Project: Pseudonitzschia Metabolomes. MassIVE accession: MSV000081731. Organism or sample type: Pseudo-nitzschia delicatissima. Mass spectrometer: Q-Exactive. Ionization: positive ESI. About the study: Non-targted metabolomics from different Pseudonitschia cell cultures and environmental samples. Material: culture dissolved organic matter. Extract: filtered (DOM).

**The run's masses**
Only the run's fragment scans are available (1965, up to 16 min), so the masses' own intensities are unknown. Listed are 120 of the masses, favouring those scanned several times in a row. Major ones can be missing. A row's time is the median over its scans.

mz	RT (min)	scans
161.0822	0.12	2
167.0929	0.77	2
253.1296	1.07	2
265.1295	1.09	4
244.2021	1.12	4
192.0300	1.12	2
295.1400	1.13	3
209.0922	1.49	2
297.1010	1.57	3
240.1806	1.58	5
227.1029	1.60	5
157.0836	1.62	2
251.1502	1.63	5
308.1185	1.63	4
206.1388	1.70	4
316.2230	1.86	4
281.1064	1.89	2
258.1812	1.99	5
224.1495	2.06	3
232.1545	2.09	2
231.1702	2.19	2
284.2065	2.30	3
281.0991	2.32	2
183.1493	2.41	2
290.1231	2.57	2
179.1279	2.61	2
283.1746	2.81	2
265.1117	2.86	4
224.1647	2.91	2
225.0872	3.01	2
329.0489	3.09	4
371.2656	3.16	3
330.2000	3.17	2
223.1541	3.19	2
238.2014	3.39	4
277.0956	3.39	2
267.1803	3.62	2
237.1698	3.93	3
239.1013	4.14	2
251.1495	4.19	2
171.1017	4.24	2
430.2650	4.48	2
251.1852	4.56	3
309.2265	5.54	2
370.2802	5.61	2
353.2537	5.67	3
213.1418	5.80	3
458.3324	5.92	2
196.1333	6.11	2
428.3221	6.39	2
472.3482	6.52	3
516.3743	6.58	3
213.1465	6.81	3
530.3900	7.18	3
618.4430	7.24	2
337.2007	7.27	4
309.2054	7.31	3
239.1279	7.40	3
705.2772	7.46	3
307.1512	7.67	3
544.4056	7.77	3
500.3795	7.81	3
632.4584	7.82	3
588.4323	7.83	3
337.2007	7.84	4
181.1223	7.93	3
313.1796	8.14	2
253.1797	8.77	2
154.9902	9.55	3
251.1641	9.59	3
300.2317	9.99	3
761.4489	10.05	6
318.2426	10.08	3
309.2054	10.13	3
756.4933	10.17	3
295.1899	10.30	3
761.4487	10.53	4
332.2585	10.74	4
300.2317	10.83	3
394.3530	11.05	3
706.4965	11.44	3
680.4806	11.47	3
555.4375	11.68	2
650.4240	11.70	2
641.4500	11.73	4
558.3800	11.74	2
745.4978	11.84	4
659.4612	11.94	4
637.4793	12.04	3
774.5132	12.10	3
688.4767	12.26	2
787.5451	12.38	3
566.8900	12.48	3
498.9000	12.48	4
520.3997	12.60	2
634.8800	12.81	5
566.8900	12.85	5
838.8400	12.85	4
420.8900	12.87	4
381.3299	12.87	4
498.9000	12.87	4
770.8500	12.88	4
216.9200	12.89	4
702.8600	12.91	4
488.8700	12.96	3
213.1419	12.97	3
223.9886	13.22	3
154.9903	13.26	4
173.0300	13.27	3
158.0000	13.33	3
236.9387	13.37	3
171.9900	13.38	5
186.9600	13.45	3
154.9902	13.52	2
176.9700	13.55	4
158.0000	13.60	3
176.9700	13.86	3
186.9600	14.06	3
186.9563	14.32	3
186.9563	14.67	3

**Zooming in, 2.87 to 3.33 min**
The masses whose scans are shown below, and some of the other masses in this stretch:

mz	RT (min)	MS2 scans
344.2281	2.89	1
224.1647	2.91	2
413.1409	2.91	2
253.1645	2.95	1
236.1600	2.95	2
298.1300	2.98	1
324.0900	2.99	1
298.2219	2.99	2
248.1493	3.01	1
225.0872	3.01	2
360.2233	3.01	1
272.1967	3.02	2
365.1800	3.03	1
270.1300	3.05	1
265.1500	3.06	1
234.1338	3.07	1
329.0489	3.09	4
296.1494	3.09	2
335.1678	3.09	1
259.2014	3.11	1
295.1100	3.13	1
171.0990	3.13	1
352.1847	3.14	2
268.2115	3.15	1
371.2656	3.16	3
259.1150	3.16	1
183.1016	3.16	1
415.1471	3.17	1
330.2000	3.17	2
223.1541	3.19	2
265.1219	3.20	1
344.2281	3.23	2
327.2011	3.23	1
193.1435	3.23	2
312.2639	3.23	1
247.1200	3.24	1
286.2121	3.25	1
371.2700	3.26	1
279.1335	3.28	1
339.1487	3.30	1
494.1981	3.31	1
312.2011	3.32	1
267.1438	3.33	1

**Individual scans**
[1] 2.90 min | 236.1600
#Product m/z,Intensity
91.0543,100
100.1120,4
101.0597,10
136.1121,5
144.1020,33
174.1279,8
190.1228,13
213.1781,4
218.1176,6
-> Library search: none. Formula: undetermined. Fragments with one fitting formula: 144.1020 C7H14NO2+, 101.0597 C5H9O2+.

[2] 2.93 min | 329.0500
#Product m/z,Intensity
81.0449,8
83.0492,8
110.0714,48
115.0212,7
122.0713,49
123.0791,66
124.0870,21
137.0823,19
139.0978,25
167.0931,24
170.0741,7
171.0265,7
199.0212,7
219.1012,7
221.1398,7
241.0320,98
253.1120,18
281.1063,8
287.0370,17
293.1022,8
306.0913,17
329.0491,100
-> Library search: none. Formula: undetermined. Fragments with one fitting formula: 124.0870 C6H10N3+, 122.0713 C6H8N3+, 110.0714 C5H8N3+, 83.0492 C5H7O+, 81.0449 C4H5N2+. Possible markers: 110.0714 (histidine immonium).

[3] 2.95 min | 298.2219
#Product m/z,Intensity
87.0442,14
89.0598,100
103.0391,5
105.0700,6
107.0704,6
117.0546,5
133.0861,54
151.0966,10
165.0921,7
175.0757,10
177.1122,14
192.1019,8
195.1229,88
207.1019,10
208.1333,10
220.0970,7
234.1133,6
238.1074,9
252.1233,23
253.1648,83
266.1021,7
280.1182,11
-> Ion formula probably C13H32NO6+. A better scan would help confirm this.
Peak assignments: 87.0442 = C4H7O2+; 89.0598 = C4H9O2+; 103.0391 = C4H7O3+; 105.0700 = C8H9+; 107.0704 = C4H11O3+; 117.0546 = C5H9O3+; 133.0861 = C6H13O3+; 151.0966 = C6H15O4+; 195.1229 = C8H19O5+; 253.1648 = C11H25O6+ (C2H7N lost)

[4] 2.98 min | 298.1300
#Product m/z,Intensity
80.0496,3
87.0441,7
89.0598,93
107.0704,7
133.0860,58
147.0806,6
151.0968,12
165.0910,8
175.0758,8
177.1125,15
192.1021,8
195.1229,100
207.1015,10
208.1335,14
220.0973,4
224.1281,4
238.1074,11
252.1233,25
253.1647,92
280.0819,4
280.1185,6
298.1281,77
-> Ion formula probably C14H20NO6+.
Peak assignments: 87.0441 = C4H7O2+; 89.0598 = C4H9O2+; 107.0704 = C4H11O3+; 133.0860 = C6H13O3+; 147.0806 = C10H11O+; 151.0968 = C6H15O4+; 165.0910 = C10H13O2+; 175.0758 = C11H11O2+; 177.1125 = C8H17O4+; 192.1021 = C11H14NO2+; 207.1015 = C12H15O3+ (C2H5NO3 lost); 208.1335 = C12H18NO2+ (C2H2O4 lost); 220.0973 = C12H14NO3+ (C2H6O3 lost); 238.1074 = C12H16NO4+ (C2H4O2 lost); 252.1233 = C13H18NO4+ (CH2O2 lost); 280.1185 = C14H18NO5+ (H2O lost); 298.1281 = precursor

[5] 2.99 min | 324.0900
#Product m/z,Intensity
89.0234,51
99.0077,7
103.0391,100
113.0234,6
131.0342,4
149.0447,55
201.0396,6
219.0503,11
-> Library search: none. Tentative formulas, best first: C15H18NO5S+, score 0.62; C9H19NNaO10+, score 0.37. The first would be C15H17NO5S as [M+H]+. Under C15H18NO5S+: fragments: 149.0447 C5H9O5+, 131.0342 C5H7O4+, 113.0234 C5H5O3+, 103.0391 C4H7O3+, 99.0077 C4H3O3+, 89.0234 C3H5O3+.

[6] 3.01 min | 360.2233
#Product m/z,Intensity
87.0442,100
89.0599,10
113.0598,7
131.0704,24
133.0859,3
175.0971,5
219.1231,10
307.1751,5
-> Ion formula probably C14H34NO9+. Another ion of the same compound would help confirm this.
Peak assignments: 87.0442 = C4H7O2+; 89.0599 = C4H9O2+; 113.0598 = C6H9O2+; 131.0704 = C6H11O3+; 175.0971 = C8H15O4+; 307.1751 = C14H27O7+ (2 H2O + NH3 lost)

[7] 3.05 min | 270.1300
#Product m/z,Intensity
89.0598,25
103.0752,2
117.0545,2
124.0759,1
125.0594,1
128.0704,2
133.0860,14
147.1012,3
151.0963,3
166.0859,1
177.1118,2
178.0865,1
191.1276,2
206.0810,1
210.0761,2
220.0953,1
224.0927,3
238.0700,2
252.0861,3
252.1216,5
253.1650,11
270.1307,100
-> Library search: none. Formula: undetermined. Fragments with one fitting formula: 133.0860 C6H13O3+, 128.0704 C6H10NO2+, 117.0545 C5H9O3+, 103.0752 C5H11O2+, 89.0598 C4H9O2+. Possible markers: 133.0860 (polyethylene glycol unit), 89.0598 (polyethylene glycol unit).

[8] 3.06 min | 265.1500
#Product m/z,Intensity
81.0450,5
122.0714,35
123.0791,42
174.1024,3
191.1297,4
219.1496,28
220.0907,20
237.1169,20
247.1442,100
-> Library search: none. Formula: undetermined. Fragments with one fitting formula: 122.0714 C6H8N3+, 81.0450 C4H5N2+.

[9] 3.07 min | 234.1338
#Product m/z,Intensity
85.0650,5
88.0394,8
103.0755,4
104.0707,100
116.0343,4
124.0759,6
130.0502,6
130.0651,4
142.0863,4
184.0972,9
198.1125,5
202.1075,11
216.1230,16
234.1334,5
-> [M+H]+ of C10H19NO5; best candidate, uncertain: Methyl pantothenate, COC(=O)CCNC(=O)C(O)C(C)(C)CO.
Peak assignments: 85.0650 = C5H9O+; 88.0394 = C3H6NO2+; 104.0707 = C4H10NO2+; 124.0759 = C7H10NO+; 130.0502 = C5H8NO3+; 130.0651 = C9H8N+; 184.0972 = C9H14NO3+; 198.1125 = C10H16NO3+ (2 H2O lost); 202.1075 = C9H16NO4+ (CH4O lost); 216.1230 = C10H18NO4+ (H2O lost); 234.1334 = precursor
Chance of each structure for C10H19NO5 [M+H]+: Methyl pantothenate, COC(=O)CCNC(=O)C(O)C(C)(C)CO, p=0.64; none of these, p=0.36

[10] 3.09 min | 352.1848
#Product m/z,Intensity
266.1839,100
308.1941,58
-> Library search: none. Formula: undetermined. Mass differences fit CO2 to 308.1941, C3H2O3 to 266.1839.

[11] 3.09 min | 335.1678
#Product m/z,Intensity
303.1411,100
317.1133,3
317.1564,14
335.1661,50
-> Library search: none. Tentative formulas, best first: C13H28NaO8+, score 0.52; C19H27O3S+, score 0.32. The first would be C13H28O8 as [M+Na]+. Under C13H28NaO8+: fragment formulas: 317.1564 C13H26NaO7+, 303.1411 C12H24NaO7+. Mass differences fit H2O to 317.1564, CH4O to 303.1411.

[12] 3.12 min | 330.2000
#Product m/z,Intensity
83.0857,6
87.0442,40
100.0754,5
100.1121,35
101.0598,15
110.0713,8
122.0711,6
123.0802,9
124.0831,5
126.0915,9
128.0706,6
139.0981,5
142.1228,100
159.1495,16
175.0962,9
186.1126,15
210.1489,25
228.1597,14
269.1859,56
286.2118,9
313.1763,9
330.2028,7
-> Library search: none. Formula: undetermined. Fragments with one fitting formula: 159.1495 C8H19N2O+, 142.1228 C8H16NO+, 139.0981 C6H11N4+, 128.0706 C6H10NO2+, 126.0915 C7H12NO+, 123.0802 C8H11O+, 122.0711 C6H8N3+, 110.0713 C5H8N3+, 101.0598 C5H9O2+, 100.1121 C6H14N+, 100.0754 C5H10NO+, 87.0442 C4H7O2+, 83.0857 C6H11+.

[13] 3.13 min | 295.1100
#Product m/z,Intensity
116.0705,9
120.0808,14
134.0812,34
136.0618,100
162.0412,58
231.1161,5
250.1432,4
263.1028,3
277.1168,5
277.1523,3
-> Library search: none. Formula: undetermined. Fragments with one fitting formula: 162.0412 C6H4N5O+, 136.0618 C5H6N5+, 134.0812 C5H12NO3+, 120.0808 C8H10N+, 116.0705 C5H10NO2+. Possible markers: 136.0618 (protonated adenine).

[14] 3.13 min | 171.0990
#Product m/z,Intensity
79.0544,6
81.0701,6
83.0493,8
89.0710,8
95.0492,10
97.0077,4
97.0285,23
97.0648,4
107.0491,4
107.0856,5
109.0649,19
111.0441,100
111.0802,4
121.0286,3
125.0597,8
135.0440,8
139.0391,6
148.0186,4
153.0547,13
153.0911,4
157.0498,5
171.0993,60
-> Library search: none. Formula: undetermined. Fragments with one fitting formula: 125.0597 C7H9O2+, 111.0441 C6H7O2+, 97.0285 C5H5O2+, 95.0492 C6H7O+.

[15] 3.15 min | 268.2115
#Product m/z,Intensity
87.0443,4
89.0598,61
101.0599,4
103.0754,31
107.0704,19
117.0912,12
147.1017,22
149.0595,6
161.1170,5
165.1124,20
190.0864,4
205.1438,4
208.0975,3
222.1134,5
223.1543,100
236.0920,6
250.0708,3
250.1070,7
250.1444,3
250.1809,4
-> Ion C12H30NO5+, likely [M+NH4]+ of C12H26O5; structure open.
Peak assignments: 87.0443 = C4H7O2+; 89.0598 = C4H9O2+; 101.0599 = C5H9O2+; 103.0754 = C5H11O2+; 107.0704 = C4H11O3+; 117.0912 = C6H13O2+; 147.1017 = C7H15O3+; 165.1124 = C7H17O4+; 205.1438 = C10H21O4+; 223.1543 = C10H23O5+ (C2H7N lost)

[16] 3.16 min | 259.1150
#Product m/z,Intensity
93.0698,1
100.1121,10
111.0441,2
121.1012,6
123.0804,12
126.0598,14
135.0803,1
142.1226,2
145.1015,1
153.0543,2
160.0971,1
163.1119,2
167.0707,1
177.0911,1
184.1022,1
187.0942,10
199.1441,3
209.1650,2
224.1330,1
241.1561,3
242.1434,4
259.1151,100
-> Ion formula probably C10H20NaO6+. Another ion of the same compound would help confirm this.

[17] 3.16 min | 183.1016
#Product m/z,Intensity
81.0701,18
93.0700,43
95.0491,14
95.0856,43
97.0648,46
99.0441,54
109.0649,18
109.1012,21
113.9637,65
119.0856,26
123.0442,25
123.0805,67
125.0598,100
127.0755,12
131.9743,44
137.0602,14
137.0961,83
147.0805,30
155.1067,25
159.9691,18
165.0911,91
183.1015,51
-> Composition C10H15O3+; not identified further.
Peak assignments: 81.0701 = C6H9+; 93.0700 = C7H9+ (C3H6O3 lost); 95.0491 = C6H7O+ (C4H8O2 lost); 95.0856 = C7H11+ (C3H4O3 lost); 97.0648 = C6H9O+ (C4H6O2 lost); 99.0441 = C5H7O2+ (C5H8O lost); 109.0649 = C7H9O+ (C3H6O2 lost); 109.1012 = C8H13+ (C2H2O3 lost); 119.0856 = C9H11+ (CH2O2 + H2O lost); 123.0442 = C7H7O2+ (C3H8O lost); 123.0805 = C8H11O+ (C2H4O2 lost); 125.0598 = C7H9O2+ (C3H6O lost); 127.0755 = C7H11O2+ (C3H4O lost); 137.0602 = C8H9O2+ (C2H6O lost); 137.0961 = C9H13O+ (CH2O2 lost); 147.0805 = C10H11O+ (2 H2O lost); 155.1067 = C9H15O2+ (CO lost); 165.0911 = C10H13O2+ (H2O lost); 183.1015 = precursor

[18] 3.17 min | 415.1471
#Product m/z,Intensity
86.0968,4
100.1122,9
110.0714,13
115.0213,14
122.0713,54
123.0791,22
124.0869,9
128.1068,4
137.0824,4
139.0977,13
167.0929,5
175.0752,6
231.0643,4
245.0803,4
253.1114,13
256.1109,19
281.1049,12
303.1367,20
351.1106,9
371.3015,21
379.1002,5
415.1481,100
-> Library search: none. Formula: undetermined. Fragments with one fitting formula: 167.0929 C7H11N4O+, 139.0977 C6H11N4+, 137.0824 C6H9N4+, 128.1068 C7H14NO+, 124.0869 C6H10N3+, 122.0713 C6H8N3+, 110.0714 C5H8N3+, 100.1122 C6H14N+, 86.0968 C5H12N+. Possible markers: 110.0714 (histidine immonium).

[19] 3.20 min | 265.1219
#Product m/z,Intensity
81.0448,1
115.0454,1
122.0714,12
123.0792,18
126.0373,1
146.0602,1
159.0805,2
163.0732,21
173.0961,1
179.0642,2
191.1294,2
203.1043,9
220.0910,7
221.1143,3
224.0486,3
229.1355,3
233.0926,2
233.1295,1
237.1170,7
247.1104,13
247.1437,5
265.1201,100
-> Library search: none. Formula: undetermined. Mass differences fit H2O to 247.1104. Fragments with one fitting formula: 122.0714 C6H8N3+, 81.0448 C4H5N2+.

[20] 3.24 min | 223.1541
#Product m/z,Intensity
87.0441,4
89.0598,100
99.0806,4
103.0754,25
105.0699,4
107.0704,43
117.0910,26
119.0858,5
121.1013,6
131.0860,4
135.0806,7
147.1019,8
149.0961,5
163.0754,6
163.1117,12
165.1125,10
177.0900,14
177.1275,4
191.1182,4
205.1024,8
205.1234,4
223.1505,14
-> Ion C10H23O5+, likely [M+H]+ of C10H22O5; structure open. Likely class: Organooxygen compounds.
Peak assignments: 87.0441 = C4H7O2+; 89.0598 = C4H9O2+; 103.0754 = C5H11O2+; 105.0699 = C8H9+; 107.0704 = C4H11O3+; 117.0910 = C6H13O2+; 119.0858 = C9H11+; 121.1013 = C9H13+; 135.0806 = C9H11O+; 147.1019 = C7H15O3+ (C3H8O2 lost); 165.1125 = C7H17O4+ (C3H6O lost)
Chance of each structure for C10H22O5 [M+H]+: CC(O)COC(C)COCCOCCO (in silico), p=0.16; 2-[2-[2-(2-hydroxyethoxy)ethoxy]propoxy]propan-1-ol, CC(CO)OCC(C)OCCOCCO, p=0.08; CC(CO)OC(C)COCCOCCO (in silico), p=0.03; none of these, p=0.73

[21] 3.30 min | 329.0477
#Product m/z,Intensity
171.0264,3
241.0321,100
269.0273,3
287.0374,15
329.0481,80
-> Ion formula probably C11H14NaO10+.
Peak assignments: 241.0321 = C8H10NaO7+ (C3H4O3 lost); 287.0374 = C9H12NaO9+ (C2H2O lost); 329.0481 = precursor

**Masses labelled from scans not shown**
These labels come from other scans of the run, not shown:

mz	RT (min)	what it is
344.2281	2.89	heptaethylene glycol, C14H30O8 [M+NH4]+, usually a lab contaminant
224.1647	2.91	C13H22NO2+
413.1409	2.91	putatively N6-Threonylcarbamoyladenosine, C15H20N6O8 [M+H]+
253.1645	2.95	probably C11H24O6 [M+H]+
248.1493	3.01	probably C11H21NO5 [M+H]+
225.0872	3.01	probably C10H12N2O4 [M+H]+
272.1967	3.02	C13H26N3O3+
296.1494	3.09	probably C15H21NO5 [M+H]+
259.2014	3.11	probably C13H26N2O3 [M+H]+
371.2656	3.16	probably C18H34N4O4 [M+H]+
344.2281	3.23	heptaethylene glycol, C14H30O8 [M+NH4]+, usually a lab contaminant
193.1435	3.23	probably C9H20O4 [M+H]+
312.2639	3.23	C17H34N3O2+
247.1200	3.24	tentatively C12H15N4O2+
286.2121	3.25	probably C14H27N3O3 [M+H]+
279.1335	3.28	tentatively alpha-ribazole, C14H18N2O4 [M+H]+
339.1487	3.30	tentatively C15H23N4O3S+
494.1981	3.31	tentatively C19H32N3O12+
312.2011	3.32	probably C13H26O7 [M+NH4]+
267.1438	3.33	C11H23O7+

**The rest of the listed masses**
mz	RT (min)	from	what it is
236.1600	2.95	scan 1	not assigned
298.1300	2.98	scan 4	tentatively C14H20NO6+
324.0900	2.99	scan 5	not assigned
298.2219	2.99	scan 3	tentatively C13H32NO6+, in a PEG-type series, so probably a contaminant
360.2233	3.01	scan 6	tentatively C14H34NO9+
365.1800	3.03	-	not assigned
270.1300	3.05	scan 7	not assigned
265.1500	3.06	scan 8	not assigned
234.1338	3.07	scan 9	tentatively Methyl pantothenate, C10H19NO5 [M+H]+
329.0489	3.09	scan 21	tentatively C11H14NaO10+
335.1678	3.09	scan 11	not assigned
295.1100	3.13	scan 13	not assigned
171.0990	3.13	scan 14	not assigned
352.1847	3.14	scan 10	not assigned
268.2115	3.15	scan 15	probably C12H26O5 [M+NH4]+
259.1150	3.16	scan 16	tentatively C10H20NaO6+
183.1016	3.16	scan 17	C10H15O3+
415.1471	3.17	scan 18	not assigned
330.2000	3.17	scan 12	not assigned
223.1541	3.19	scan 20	probably C10H22O5 [M+H]+
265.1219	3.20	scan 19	not assigned
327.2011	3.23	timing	probably [M+H]+ of the molecule that gives 344.2281 (heptaethylene glycol), usually a lab contaminant
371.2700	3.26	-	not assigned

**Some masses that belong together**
- At 3.23 min, 2 masses probably come from one molecule, heptaethylene glycol (C14H30O8), usually a lab contaminant: 344.2281 [M+NH4]+ and 327.2011 [M+H]+.